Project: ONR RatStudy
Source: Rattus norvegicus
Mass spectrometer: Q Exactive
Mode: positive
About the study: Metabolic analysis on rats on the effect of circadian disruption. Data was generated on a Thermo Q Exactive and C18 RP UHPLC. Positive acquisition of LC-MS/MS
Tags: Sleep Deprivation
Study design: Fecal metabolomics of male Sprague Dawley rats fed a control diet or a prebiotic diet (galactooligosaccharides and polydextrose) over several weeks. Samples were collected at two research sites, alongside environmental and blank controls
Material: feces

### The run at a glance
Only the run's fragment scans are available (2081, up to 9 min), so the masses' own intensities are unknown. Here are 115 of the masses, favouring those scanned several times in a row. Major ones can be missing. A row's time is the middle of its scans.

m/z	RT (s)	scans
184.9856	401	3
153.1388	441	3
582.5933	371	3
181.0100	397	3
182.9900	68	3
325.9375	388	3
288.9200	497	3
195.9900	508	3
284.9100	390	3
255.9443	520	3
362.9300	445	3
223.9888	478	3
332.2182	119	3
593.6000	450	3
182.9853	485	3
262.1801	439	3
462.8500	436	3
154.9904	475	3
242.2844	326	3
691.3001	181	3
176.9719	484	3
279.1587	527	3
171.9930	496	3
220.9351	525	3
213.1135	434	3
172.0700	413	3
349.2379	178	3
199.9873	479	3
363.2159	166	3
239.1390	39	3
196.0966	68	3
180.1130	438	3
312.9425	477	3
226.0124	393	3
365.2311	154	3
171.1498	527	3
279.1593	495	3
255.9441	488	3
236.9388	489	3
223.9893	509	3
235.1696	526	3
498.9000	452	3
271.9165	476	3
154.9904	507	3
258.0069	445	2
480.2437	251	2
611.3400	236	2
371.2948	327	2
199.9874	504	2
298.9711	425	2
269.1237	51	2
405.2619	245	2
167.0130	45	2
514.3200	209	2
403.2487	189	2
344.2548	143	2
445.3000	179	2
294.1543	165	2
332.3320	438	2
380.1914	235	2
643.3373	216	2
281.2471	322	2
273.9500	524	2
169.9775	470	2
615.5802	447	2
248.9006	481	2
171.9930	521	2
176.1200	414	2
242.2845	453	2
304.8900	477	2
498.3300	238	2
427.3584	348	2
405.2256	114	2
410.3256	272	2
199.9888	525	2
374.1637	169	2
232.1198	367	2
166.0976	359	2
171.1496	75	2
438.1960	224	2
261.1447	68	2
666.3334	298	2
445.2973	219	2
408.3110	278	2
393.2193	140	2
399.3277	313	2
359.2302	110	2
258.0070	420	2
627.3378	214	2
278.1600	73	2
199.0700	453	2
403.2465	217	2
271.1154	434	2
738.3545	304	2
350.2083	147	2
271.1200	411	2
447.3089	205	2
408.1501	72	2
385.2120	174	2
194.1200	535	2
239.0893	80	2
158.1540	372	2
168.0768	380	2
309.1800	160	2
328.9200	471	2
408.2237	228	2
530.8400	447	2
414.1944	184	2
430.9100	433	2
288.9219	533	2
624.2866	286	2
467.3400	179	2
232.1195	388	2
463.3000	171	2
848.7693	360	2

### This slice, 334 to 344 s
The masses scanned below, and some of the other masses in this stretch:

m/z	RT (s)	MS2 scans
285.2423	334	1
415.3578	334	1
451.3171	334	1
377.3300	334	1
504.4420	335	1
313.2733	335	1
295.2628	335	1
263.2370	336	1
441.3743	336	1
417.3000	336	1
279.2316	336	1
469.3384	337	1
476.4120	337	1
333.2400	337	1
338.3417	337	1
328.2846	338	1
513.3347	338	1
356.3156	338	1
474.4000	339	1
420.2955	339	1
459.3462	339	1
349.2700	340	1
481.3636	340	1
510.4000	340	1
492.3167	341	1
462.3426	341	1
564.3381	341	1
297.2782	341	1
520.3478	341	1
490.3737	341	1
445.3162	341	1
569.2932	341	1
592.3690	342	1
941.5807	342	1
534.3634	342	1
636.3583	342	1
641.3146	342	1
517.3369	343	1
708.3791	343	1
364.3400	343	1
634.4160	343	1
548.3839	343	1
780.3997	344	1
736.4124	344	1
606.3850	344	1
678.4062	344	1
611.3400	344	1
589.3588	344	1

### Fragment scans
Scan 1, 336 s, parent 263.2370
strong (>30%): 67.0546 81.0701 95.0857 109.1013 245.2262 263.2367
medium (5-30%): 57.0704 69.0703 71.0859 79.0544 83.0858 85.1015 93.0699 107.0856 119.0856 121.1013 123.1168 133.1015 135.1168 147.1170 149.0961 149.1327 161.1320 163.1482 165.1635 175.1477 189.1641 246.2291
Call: Ion formula C18H31O+; adduct and structure open. Estimated probability 1.00. Class: Fatty Acyls.
Peak formulas, by exact mass:
  57.0704 C4H9+
  67.0546 C5H7+ loss of C13H24O
  69.0703 C5H9+ loss of C13H22O
  71.0859 C5H11+ loss of C13H20O
  79.0544 C6H7+ loss of C12H24O
  81.0701 C6H9+ loss of C12H22O
  83.0858 C6H11+ loss of C12H20O
  85.1015 C6H13+ loss of C12H18O
  93.0699 C7H9+ loss of C11H22O
  95.0857 C7H11+ loss of C11H20O
  107.0856 C8H11+ loss of C10H20O
  109.1013 C8H13+ loss of C10H18O
  119.0856 C9H11+ loss of C9H20O
  121.1013 C9H13+ loss of C9H18O
  123.1168 C9H15+ loss of C9H16O
  133.1015 C10H13+ loss of C8H18O
  135.1168 C10H15+ loss of C8H16O
  147.1170 C11H15+ loss of C7H16O
  149.0961 C10H13O+ loss of C8H18
  149.1327 C11H17+ loss of C7H14O
  161.1320 C12H17+ loss of C6H14O
  163.1482 C12H19+ loss of C6H12O
  165.1635 C12H21+ loss of C6H10O
  175.1477 C13H19+ loss of C5H12O
  189.1641 C14H21+ loss of C4H10O
  245.2262 C18H29+ loss of H2O
  263.2367 C18H31O+ (precursor)

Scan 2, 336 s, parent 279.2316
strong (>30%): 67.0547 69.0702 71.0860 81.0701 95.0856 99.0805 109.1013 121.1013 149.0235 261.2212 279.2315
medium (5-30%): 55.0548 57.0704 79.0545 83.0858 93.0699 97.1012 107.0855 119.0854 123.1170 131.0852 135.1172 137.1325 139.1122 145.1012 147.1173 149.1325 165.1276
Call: Ion formula C18H31O2+; adduct and structure open. Estimated probability 1.00.
Peak formulas, by exact mass:
  55.0548 C4H7+
  57.0704 C4H9+
  67.0547 C5H7+
  69.0702 C5H9+
  71.0860 C5H11+
  79.0545 C6H7+
  81.0701 C6H9+ loss of C12H22O2
  83.0858 C6H11+ loss of C12H20O2
  93.0699 C7H9+ loss of C11H22O2
  95.0856 C7H11+ loss of C11H20O2
  97.1012 C7H13+ loss of C11H18O2
  99.0805 C6H11O+ loss of C12H20O
  107.0855 C8H11+ loss of C10H20O2
  109.1013 C8H13+ loss of C10H18O2
  119.0854 C9H11+ loss of C9H20O2
  121.1013 C9H13+ loss of C9H18O2
  123.1170 C9H15+ loss of C9H16O2
  131.0852 C10H11+
  135.1172 C10H15+ loss of C8H16O2
  137.1325 C10H17+ loss of C8H14O2
  139.1122 C9H15O+ loss of C9H16O
  145.1012 C11H13+
  147.1173 C11H15+ loss of C7H16O2
  149.1325 C11H17+ loss of C7H14O2
  165.1276 C11H17O+ loss of C7H14O
  261.2212 C18H29O+ loss of H2O
  279.2315 C18H31O2+ (precursor)

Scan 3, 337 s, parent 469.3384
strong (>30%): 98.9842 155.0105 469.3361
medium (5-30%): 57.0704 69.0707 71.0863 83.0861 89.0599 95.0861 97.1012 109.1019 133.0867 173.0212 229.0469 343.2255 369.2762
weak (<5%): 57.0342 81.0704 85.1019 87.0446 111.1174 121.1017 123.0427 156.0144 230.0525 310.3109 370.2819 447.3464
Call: By mass alone: 133.0867 C6H13O3+, 109.1019 C8H13+, 97.1012 C7H13+, 95.0861 C7H11+, 89.0599 C4H9O2+, 83.0861 C6H11+, 71.0863 C5H11+, 69.0707 C5H9+, 57.0704 C4H9+. No confident formula. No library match.

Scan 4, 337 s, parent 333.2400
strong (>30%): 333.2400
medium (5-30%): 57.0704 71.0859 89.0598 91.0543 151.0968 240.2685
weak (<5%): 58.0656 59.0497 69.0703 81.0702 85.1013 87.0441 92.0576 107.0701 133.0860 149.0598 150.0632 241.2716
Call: Ion formula probably C19H34NaO3+. This scan alone may not settle the call. Estimated probability 0.72.
Peak formulas, by exact mass:
  57.0704 C4H9+
  59.0497 C3H7O+
  71.0859 C5H11+
  85.1013 C6H13+
  91.0543 C7H7+
  333.2400 C19H34NaO3+ (precursor)

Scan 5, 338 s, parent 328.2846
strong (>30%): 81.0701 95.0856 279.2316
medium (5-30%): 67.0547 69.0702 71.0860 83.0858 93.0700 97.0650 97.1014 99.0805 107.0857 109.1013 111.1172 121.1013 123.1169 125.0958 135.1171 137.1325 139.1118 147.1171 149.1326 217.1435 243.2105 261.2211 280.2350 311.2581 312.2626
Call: A weak lead: FA 18:2;O methyl ester, C19H34O3, [M+NH4]+. Estimated probability 0.58.
Peak formulas, by exact mass:
  67.0547 C5H7+
  69.0702 C5H9+
  71.0860 C5H11+
  81.0701 C6H9+
  83.0858 C6H11+
  93.0700 C7H9+
  95.0856 C7H11+
  97.0650 C6H9O+
  97.1014 C7H13+
  99.0805 C6H11O+
  107.0857 C8H11+
  109.1013 C8H13+
  111.1172 C8H15+
  121.1013 C9H13+
  123.1169 C9H15+
  125.0958 C8H13O+
  135.1171 C10H15+
  137.1325 C10H17+ loss of C9H21NO3
  139.1118 C9H15O+ loss of C10H23NO2
  147.1171 C11H15+
  149.1326 C11H17+
  243.2105 C18H27+
  261.2211 C18H29O+
  279.2316 C18H31O2+
  311.2581 C19H35O3+ loss of NH3

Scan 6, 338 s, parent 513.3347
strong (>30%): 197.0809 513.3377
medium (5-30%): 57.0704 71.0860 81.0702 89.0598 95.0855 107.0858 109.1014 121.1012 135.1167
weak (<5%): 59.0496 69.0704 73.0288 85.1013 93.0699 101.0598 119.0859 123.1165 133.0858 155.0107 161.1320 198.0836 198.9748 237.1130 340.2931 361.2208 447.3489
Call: Ion formula probably C30H50KO4+. This ion alone may not settle the call. Estimated probability 0.83.
Peak formulas, by exact mass:
  57.0704 C4H9+
  59.0496 C3H7O+
  69.0704 C5H9+
  71.0860 C5H11+
  73.0288 C3H5O2+
  81.0702 C6H9+
  85.1013 C6H13+
  93.0699 C7H9+
  95.0855 C7H11+
  101.0598 C5H9O2+
  107.0858 C8H11+
  109.1014 C8H13+
  119.0859 C9H11+
  121.1012 C9H13+
  123.1165 C9H15+
  135.1167 C10H15+
  155.0107 C5H8KO3+
  161.1320 C12H17+
  197.0809 C10H13O4+
  237.1130 C13H17O4+
  447.3489 C28H47O4+ loss of C2H3K
  513.3377 C30H50KO4+ (precursor)

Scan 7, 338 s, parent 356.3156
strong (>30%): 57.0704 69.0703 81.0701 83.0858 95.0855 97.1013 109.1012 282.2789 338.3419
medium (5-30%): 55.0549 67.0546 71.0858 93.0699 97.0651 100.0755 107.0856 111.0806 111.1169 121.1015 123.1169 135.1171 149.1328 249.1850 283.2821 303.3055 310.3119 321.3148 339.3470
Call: Ion formula C21H42NO3+; adduct and structure open. Estimated probability 1.00.
Peak formulas, by exact mass:
  55.0549 C4H7+
  57.0704 C4H9+
  67.0546 C5H7+
  69.0703 C5H9+
  71.0858 C5H11+
  81.0701 C6H9+
  83.0858 C6H11+
  93.0699 C7H9+
  95.0855 C7H11+
  97.0651 C6H9O+
  97.1013 C7H13+
  100.0755 C5H10NO+
  107.0856 C8H11+
  109.1012 C8H13+
  111.0806 C7H11O+
  111.1169 C8H15+
  121.1015 C9H13+
  123.1169 C9H15+
  135.1171 C10H15+
  149.1328 C11H17+
  282.2789 C18H36NO+ loss of C3H6O2
  310.3119 C20H40NO+ loss of CH2O2

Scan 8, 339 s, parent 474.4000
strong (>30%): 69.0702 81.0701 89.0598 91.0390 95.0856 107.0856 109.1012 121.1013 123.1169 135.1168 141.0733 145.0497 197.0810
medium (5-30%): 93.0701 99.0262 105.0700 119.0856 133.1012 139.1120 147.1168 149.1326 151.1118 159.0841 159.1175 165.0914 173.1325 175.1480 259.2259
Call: By mass alone: 173.1325 C13H17+, 159.1175 C12H15+, 149.1326 C11H17+, 147.1168 C11H15+, 135.1168 C10H15+, 133.1012 C10H13+, 123.1169 C9H15+, 121.1013 C9H13+, 119.0856 C9H11+, 109.1012 C8H13+, 107.0856 C8H11+, 105.0700 C8H9+, 95.0856 C7H11+, 93.0701 C7H9+, 91.0390 C3H7O3+, 89.0598 C4H9O2+, 81.0701 C6H9+, 69.0702 C5H9+. Possible markers: 89.0598 (polyethylene glycol unit). No confident formula. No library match.

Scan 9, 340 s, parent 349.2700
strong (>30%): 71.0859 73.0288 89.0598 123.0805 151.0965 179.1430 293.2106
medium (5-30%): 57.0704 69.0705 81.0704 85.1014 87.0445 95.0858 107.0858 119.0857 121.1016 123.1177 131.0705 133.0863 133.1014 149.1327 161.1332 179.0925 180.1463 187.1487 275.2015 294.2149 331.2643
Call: By mass alone: 161.1332 C12H17+, 149.1327 C11H17+, 133.1014 C10H13+, 133.0863 C6H13O3+, 123.1177 C9H15+, 121.1016 C9H13+, 119.0857 C9H11+, 107.0858 C8H11+, 95.0858 C7H11+, 89.0598 C4H9O2+, 87.0445 C4H7O2+, 85.1014 C6H13+, 81.0704 C6H9+, 73.0288 C3H5O2+, 71.0859 C5H11+, 69.0705 C5H9+, 57.0704 C4H9+. Possible markers: 133.0863 (polyethylene glycol unit), 89.0598 (polyethylene glycol unit). Candidate ion formulas, none certain: C17H37N2O5+ 0.09. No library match.

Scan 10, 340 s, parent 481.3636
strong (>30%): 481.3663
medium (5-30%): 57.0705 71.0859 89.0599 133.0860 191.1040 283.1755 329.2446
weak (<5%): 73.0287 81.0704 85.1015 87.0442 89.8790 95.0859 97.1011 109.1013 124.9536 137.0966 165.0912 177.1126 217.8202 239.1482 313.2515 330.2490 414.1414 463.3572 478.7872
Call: Ion C30H50NaO3+, likely [M+Na]+ of C30H50O3; structure open. This scan alone may not settle the call. Estimated probability 0.72.
Peak formulas, by exact mass:
  57.0705 C4H9+
  71.0859 C5H11+
  73.0287 C3H5O2+
  81.0704 C6H9+
  85.1015 C6H13+
  87.0442 C4H7O2+
  95.0859 C7H11+
  97.1011 C7H13+
  109.1013 C8H13+
  137.0966 C9H13O+
  165.0912 C10H13O2+
  191.1040 C10H16NaO2+
  329.2446 C20H34NaO2+ loss of C10H16O
  463.3572 C30H48NaO2+ loss of H2O
  481.3663 C30H50NaO3+ (precursor)

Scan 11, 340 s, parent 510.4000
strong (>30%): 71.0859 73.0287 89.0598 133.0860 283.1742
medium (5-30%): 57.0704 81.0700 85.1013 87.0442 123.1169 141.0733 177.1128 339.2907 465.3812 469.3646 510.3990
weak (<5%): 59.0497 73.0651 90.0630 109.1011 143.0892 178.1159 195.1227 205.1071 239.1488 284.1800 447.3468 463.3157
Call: Ion formula probably C26H56NO8+. Estimated probability 0.58.
Peak formulas, by exact mass:
  57.0704 C4H9+
  71.0859 C5H11+
  73.0287 C3H5O2+
  81.0700 C6H9+
  85.1013 C6H13+
  87.0442 C4H7O2+
  89.0598 C4H9O2+
  123.1169 C9H15+
  133.0860 C6H13O3+
  177.1128 C8H17O4+
  283.1742 C12H27O7+
  465.3812 C25H53O7+ loss of CH3NO
  510.3990 C26H56NO8+ (precursor)

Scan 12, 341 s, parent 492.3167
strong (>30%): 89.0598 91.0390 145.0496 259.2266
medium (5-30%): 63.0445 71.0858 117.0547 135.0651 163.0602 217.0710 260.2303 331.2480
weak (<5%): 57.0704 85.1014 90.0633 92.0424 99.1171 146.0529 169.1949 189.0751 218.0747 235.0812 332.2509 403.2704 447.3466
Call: By mass alone: 117.0547 C5H9O3+, 91.0390 C3H7O3+, 89.0598 C4H9O2+, 71.0858 C5H11+, 63.0445 C2H7O2+. Possible markers: 89.0598 (polyethylene glycol unit). No confident formula. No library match.

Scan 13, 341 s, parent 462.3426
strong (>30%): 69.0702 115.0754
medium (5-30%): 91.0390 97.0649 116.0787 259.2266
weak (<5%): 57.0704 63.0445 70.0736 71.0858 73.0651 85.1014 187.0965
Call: Ion formula probably C24H48NO7+. Estimated probability 0.54.
Peak formulas, by exact mass:
  69.0702 C5H9+
  73.0651 C4H9O+
  91.0390 C3H7O3+
  97.0649 C6H9O+
  115.0754 C6H11O2+
  259.2266 C15H31O3+

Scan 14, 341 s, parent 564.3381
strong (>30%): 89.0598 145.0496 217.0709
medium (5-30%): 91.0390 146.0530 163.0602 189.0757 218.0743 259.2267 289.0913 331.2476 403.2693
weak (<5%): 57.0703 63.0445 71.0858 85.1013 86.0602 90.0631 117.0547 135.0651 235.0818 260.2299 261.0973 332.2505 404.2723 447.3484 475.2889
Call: Ion C27H50NO11+, likely [M+NH4]+ of C27H46O11; structure open. Estimated probability 0.89. Class: Carboxylic acids and derivatives.
Structure candidates for C27H46O11 [M+NH4]+, most likely first:
  CCCCCCCCCCCCOC(=O)C(C)OC(=O)C(C)OC(=O)C(C)OC(=O)C(C)OC(=O)C(C)O (in silico), p=15%
  not listed, p=85%
Peak formulas, by exact mass:
  89.0598 C4H9O2+
  91.0390 C3H7O3+
  117.0547 C5H9O3+
  135.0651 C5H11O4+
  145.0496 C6H9O4+
  163.0602 C6H11O5+
  189.0757 C8H13O5+
  217.0709 C9H13O6+
  259.2267 C15H31O3+
  289.0913 C12H17O8+
  331.2476 C18H35O5+
  403.2693 C21H39O7+ loss of C6H11NO4

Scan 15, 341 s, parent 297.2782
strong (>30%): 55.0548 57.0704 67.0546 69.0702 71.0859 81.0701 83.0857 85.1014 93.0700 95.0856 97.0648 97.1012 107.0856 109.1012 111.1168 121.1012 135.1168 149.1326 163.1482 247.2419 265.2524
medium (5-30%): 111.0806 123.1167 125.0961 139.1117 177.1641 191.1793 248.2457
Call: A weak lead: FA 18:1 methyl ester, C19H36O2, [M+H]+. Estimated probability 0.65.
Peak formulas, by exact mass:
  55.0548 C4H7+
  57.0704 C4H9+
  67.0546 C5H7+
  69.0702 C5H9+
  71.0859 C5H11+
  81.0701 C6H9+
  83.0857 C6H11+
  85.1014 C6H13+
  93.0700 C7H9+
  95.0856 C7H11+
  97.0648 C6H9O+
  97.1012 C7H13+
  107.0856 C8H11+
  109.1012 C8H13+ loss of C11H24O2
  111.0806 C7H11O+ loss of C12H26O
  111.1168 C8H15+ loss of C11H22O2
  121.1012 C9H13+
  123.1167 C9H15+ loss of C10H22O2
  125.0961 C8H13O+ loss of C11H24O
  135.1168 C10H15+
  139.1117 C9H15O+ loss of C10H22O
  149.1326 C11H17+
  163.1482 C12H19+
  247.2419 C18H31+
  265.2524 C18H33O+ loss of CH4O

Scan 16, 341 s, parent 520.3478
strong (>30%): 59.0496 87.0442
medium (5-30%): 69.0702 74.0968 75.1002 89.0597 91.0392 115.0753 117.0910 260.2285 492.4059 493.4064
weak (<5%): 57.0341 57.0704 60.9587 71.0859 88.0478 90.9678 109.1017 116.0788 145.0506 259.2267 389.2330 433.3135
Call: By mass alone: 91.0392 C3H7O3+, 89.0597 C4H9O2+, 87.0442 C4H7O2+, 74.0968 C4H12N+, 69.0702 C5H9+, 59.0496 C3H7O+. Possible markers: 89.0597 (polyethylene glycol unit). Candidate ion formulas, none certain: C26H50NO9+ 0.32. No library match.

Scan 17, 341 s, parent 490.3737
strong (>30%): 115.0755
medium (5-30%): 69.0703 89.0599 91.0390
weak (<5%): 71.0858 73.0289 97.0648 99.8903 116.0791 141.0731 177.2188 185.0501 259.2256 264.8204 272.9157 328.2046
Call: Ion formula probably C26H52NO7+. Estimated probability 0.74.
Structure candidates for C26H48O7 [M+NH4]+, most likely first:
  CC(C)(C)CCCCOC(=O)CCCCCOC(=O)CCCCCOC(=O)CCCCCO, p=10%
  not listed, p=90%
Peak formulas, by exact mass:
  69.0703 C5H9+
  91.0390 C3H7O3+
  97.0648 C6H9O+
  115.0755 C6H11O2+
  259.2256 C15H31O3+

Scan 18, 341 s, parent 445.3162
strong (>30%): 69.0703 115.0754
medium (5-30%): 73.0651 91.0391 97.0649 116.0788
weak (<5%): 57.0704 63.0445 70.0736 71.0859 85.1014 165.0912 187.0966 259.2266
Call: Ion formula probably C24H45O7+. Estimated probability 0.53.
Peak formulas, by exact mass:
  69.0703 C5H9+
  73.0651 C4H9O+
  91.0391 C3H7O3+
  97.0649 C6H9O+
  115.0754 C6H11O2+

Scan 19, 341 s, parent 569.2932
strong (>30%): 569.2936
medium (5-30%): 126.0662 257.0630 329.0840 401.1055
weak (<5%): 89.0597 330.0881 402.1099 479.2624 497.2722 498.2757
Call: Appears at about the same time as scan 14, and together they fit one molecule, C27H46O11, as [M+NH4]+ there and [M+Na]+ here. So this ion is probably C27H46NaO11+.
Peak formulas, by exact mass:
  89.0597 C4H9O2+
  257.0630 C9H14NaO7+
  329.0840 C12H18NaO9+
  401.1055 C15H22NaO11+ loss of C12H24
  569.2936 C27H46NaO11+ (precursor)

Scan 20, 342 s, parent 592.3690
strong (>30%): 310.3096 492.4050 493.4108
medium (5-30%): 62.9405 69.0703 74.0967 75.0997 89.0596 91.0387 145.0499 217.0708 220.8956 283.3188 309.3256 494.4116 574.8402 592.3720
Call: By mass alone: 91.0387 C3H7O3+, 89.0596 C4H9O2+, 74.0967 C4H12N+, 69.0703 C5H9+. Possible markers: 89.0596 (polyethylene glycol unit). No confident formula. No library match.

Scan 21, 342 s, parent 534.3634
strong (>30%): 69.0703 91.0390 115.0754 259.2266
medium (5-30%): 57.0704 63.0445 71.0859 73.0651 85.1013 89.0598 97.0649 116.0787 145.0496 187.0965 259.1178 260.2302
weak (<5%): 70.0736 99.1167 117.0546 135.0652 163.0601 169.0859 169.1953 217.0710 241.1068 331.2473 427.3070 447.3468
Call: Ion formula probably C27H52NO9+. Estimated probability 0.60.
Peak formulas, by exact mass:
  57.0704 C4H9+
  63.0445 C2H7O2+
  69.0703 C5H9+
  71.0859 C5H11+
  73.0651 C4H9O+
  85.1013 C6H13+
  89.0598 C4H9O2+
  91.0390 C3H7O3+
  97.0649 C6H9O+
  115.0754 C6H11O2+
  145.0496 C6H9O4+
  169.0859 C9H13O3+
  187.0965 C9H15O4+
  217.0710 C9H13O6+
  259.1178 C12H19O6+
  259.2266 C15H31O3+

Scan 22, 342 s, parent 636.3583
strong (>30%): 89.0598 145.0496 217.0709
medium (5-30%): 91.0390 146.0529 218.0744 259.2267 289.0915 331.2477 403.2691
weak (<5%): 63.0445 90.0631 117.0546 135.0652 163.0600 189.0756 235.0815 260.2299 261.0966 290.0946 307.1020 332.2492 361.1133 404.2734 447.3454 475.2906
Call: Ion C30H54NO13+, likely [M+NH4]+ of C30H50O13; structure open. Estimated probability 0.73.
Structure candidates for C30H50O13 [M+NH4]+, most likely first:
  CCCCCCCCCCCCOC(=O)C(C)OC(=O)C(C)OC(=O)C(C)OC(=O)C(C)OC(=O)C(C)OC(=O)C(C)O (in silico), p=13%
  not listed, p=87%
Peak formulas, by exact mass:
  89.0598 C4H9O2+
  91.0390 C3H7O3+
  145.0496 C6H9O4+
  217.0709 C9H13O6+
  259.2267 C15H31O3+
  289.0915 C12H17O8+
  331.2477 C18H35O5+
  403.2691 C21H39O7+
  475.2906 C24H43O9+ loss of C6H11NO4

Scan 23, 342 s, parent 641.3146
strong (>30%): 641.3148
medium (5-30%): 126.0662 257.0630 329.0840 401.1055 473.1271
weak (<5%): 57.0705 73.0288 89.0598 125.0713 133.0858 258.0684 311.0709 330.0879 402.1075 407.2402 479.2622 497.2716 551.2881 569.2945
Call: Comes out with scan 22, and together they fit one molecule, C30H50O13, as [M+NH4]+ there and [M+Na]+ here. So this ion is probably C30H50NaO13+.
Peak formulas, by exact mass:
  73.0288 C3H5O2+
  89.0598 C4H9O2+
  257.0630 C9H14NaO7+
  311.0709 C21H11O3+
  329.0840 C12H18NaO9+
  401.1055 C15H22NaO11+
  407.2402 C21H36NaO6+
  473.1271 C18H26NaO13+ loss of C12H24
  479.2622 C24H40NaO8+ loss of C6H10O5
  641.3148 C30H50NaO13+ (precursor)

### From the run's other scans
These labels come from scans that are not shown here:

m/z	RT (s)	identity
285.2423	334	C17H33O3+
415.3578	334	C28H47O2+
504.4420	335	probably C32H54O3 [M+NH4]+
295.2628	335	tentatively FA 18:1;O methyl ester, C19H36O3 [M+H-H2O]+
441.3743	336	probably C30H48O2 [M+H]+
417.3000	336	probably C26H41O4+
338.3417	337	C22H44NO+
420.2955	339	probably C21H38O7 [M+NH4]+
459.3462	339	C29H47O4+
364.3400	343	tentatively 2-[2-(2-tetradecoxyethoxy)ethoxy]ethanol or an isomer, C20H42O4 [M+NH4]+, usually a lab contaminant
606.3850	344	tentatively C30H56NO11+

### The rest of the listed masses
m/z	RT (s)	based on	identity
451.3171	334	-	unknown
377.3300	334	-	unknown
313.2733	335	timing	probably [M+H]+ of the molecule that gives 295.2628 (tentatively FA 18:1;O methyl ester)
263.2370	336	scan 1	C18H31O+
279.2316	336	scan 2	C18H31O2+
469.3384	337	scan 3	unknown
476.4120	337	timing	probably [M+NH4]+ of the molecule that gives 481.3636 (C30H50O3)
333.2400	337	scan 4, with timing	probably [M+Na]+ of the molecule that gives 328.2846 (tentatively FA 18:2;O methyl ester)
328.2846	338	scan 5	tentatively FA 18:2;O methyl ester, C19H34O3 [M+NH4]+
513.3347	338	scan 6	tentatively C30H50KO4+
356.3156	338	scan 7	C21H42NO3+
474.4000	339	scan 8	unknown
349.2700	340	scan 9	unknown
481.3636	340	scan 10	probably C30H50O3 [M+Na]+
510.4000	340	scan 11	tentatively C26H56NO8+
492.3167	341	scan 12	unknown
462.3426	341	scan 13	tentatively C24H48NO7+
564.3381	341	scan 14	probably C27H46O11 [M+NH4]+
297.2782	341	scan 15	tentatively FA 18:1 methyl ester, C19H36O2 [M+H]+
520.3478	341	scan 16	unknown
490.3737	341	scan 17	tentatively C26H52NO7+
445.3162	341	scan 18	tentatively C24H45O7+
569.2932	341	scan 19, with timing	probably [M+Na]+ of the molecule that gives 564.3381 (C27H46O11)
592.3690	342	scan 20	unknown
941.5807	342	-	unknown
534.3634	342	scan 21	tentatively C27H52NO9+
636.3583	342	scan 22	probably C30H50O13 [M+NH4]+
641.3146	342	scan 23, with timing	probably [M+Na]+ of the molecule that gives 636.3583 (C30H50O13)
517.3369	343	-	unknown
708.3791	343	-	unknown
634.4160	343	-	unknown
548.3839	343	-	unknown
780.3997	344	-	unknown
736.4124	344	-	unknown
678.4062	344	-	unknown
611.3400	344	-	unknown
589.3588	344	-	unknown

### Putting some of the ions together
- At 335 s, 2 masses probably come from one molecule, tentatively FA 18:1;O methyl ester (C19H36O3): 295.2628 [M+H-H2O]+ and 313.2733 [M+H]+.
- At 338 s, 2 masses probably come from one molecule, tentatively FA 18:2;O methyl ester (C19H34O3): 328.2846 [M+NH4]+ and 333.2400 [M+Na]+.
- At 340 s, 2 masses probably come from one molecule, C30H50O3: 481.3636 [M+Na]+ and 476.4120 [M+NH4]+.
- At 341 s, 2 masses probably come from one molecule, C27H46O11: 564.3381 [M+NH4]+ and 569.2932 [M+Na]+.
- At 342 s, 2 masses probably come from one molecule, C30H50O13: 636.3583 [M+NH4]+ and 641.3146 [M+Na]+.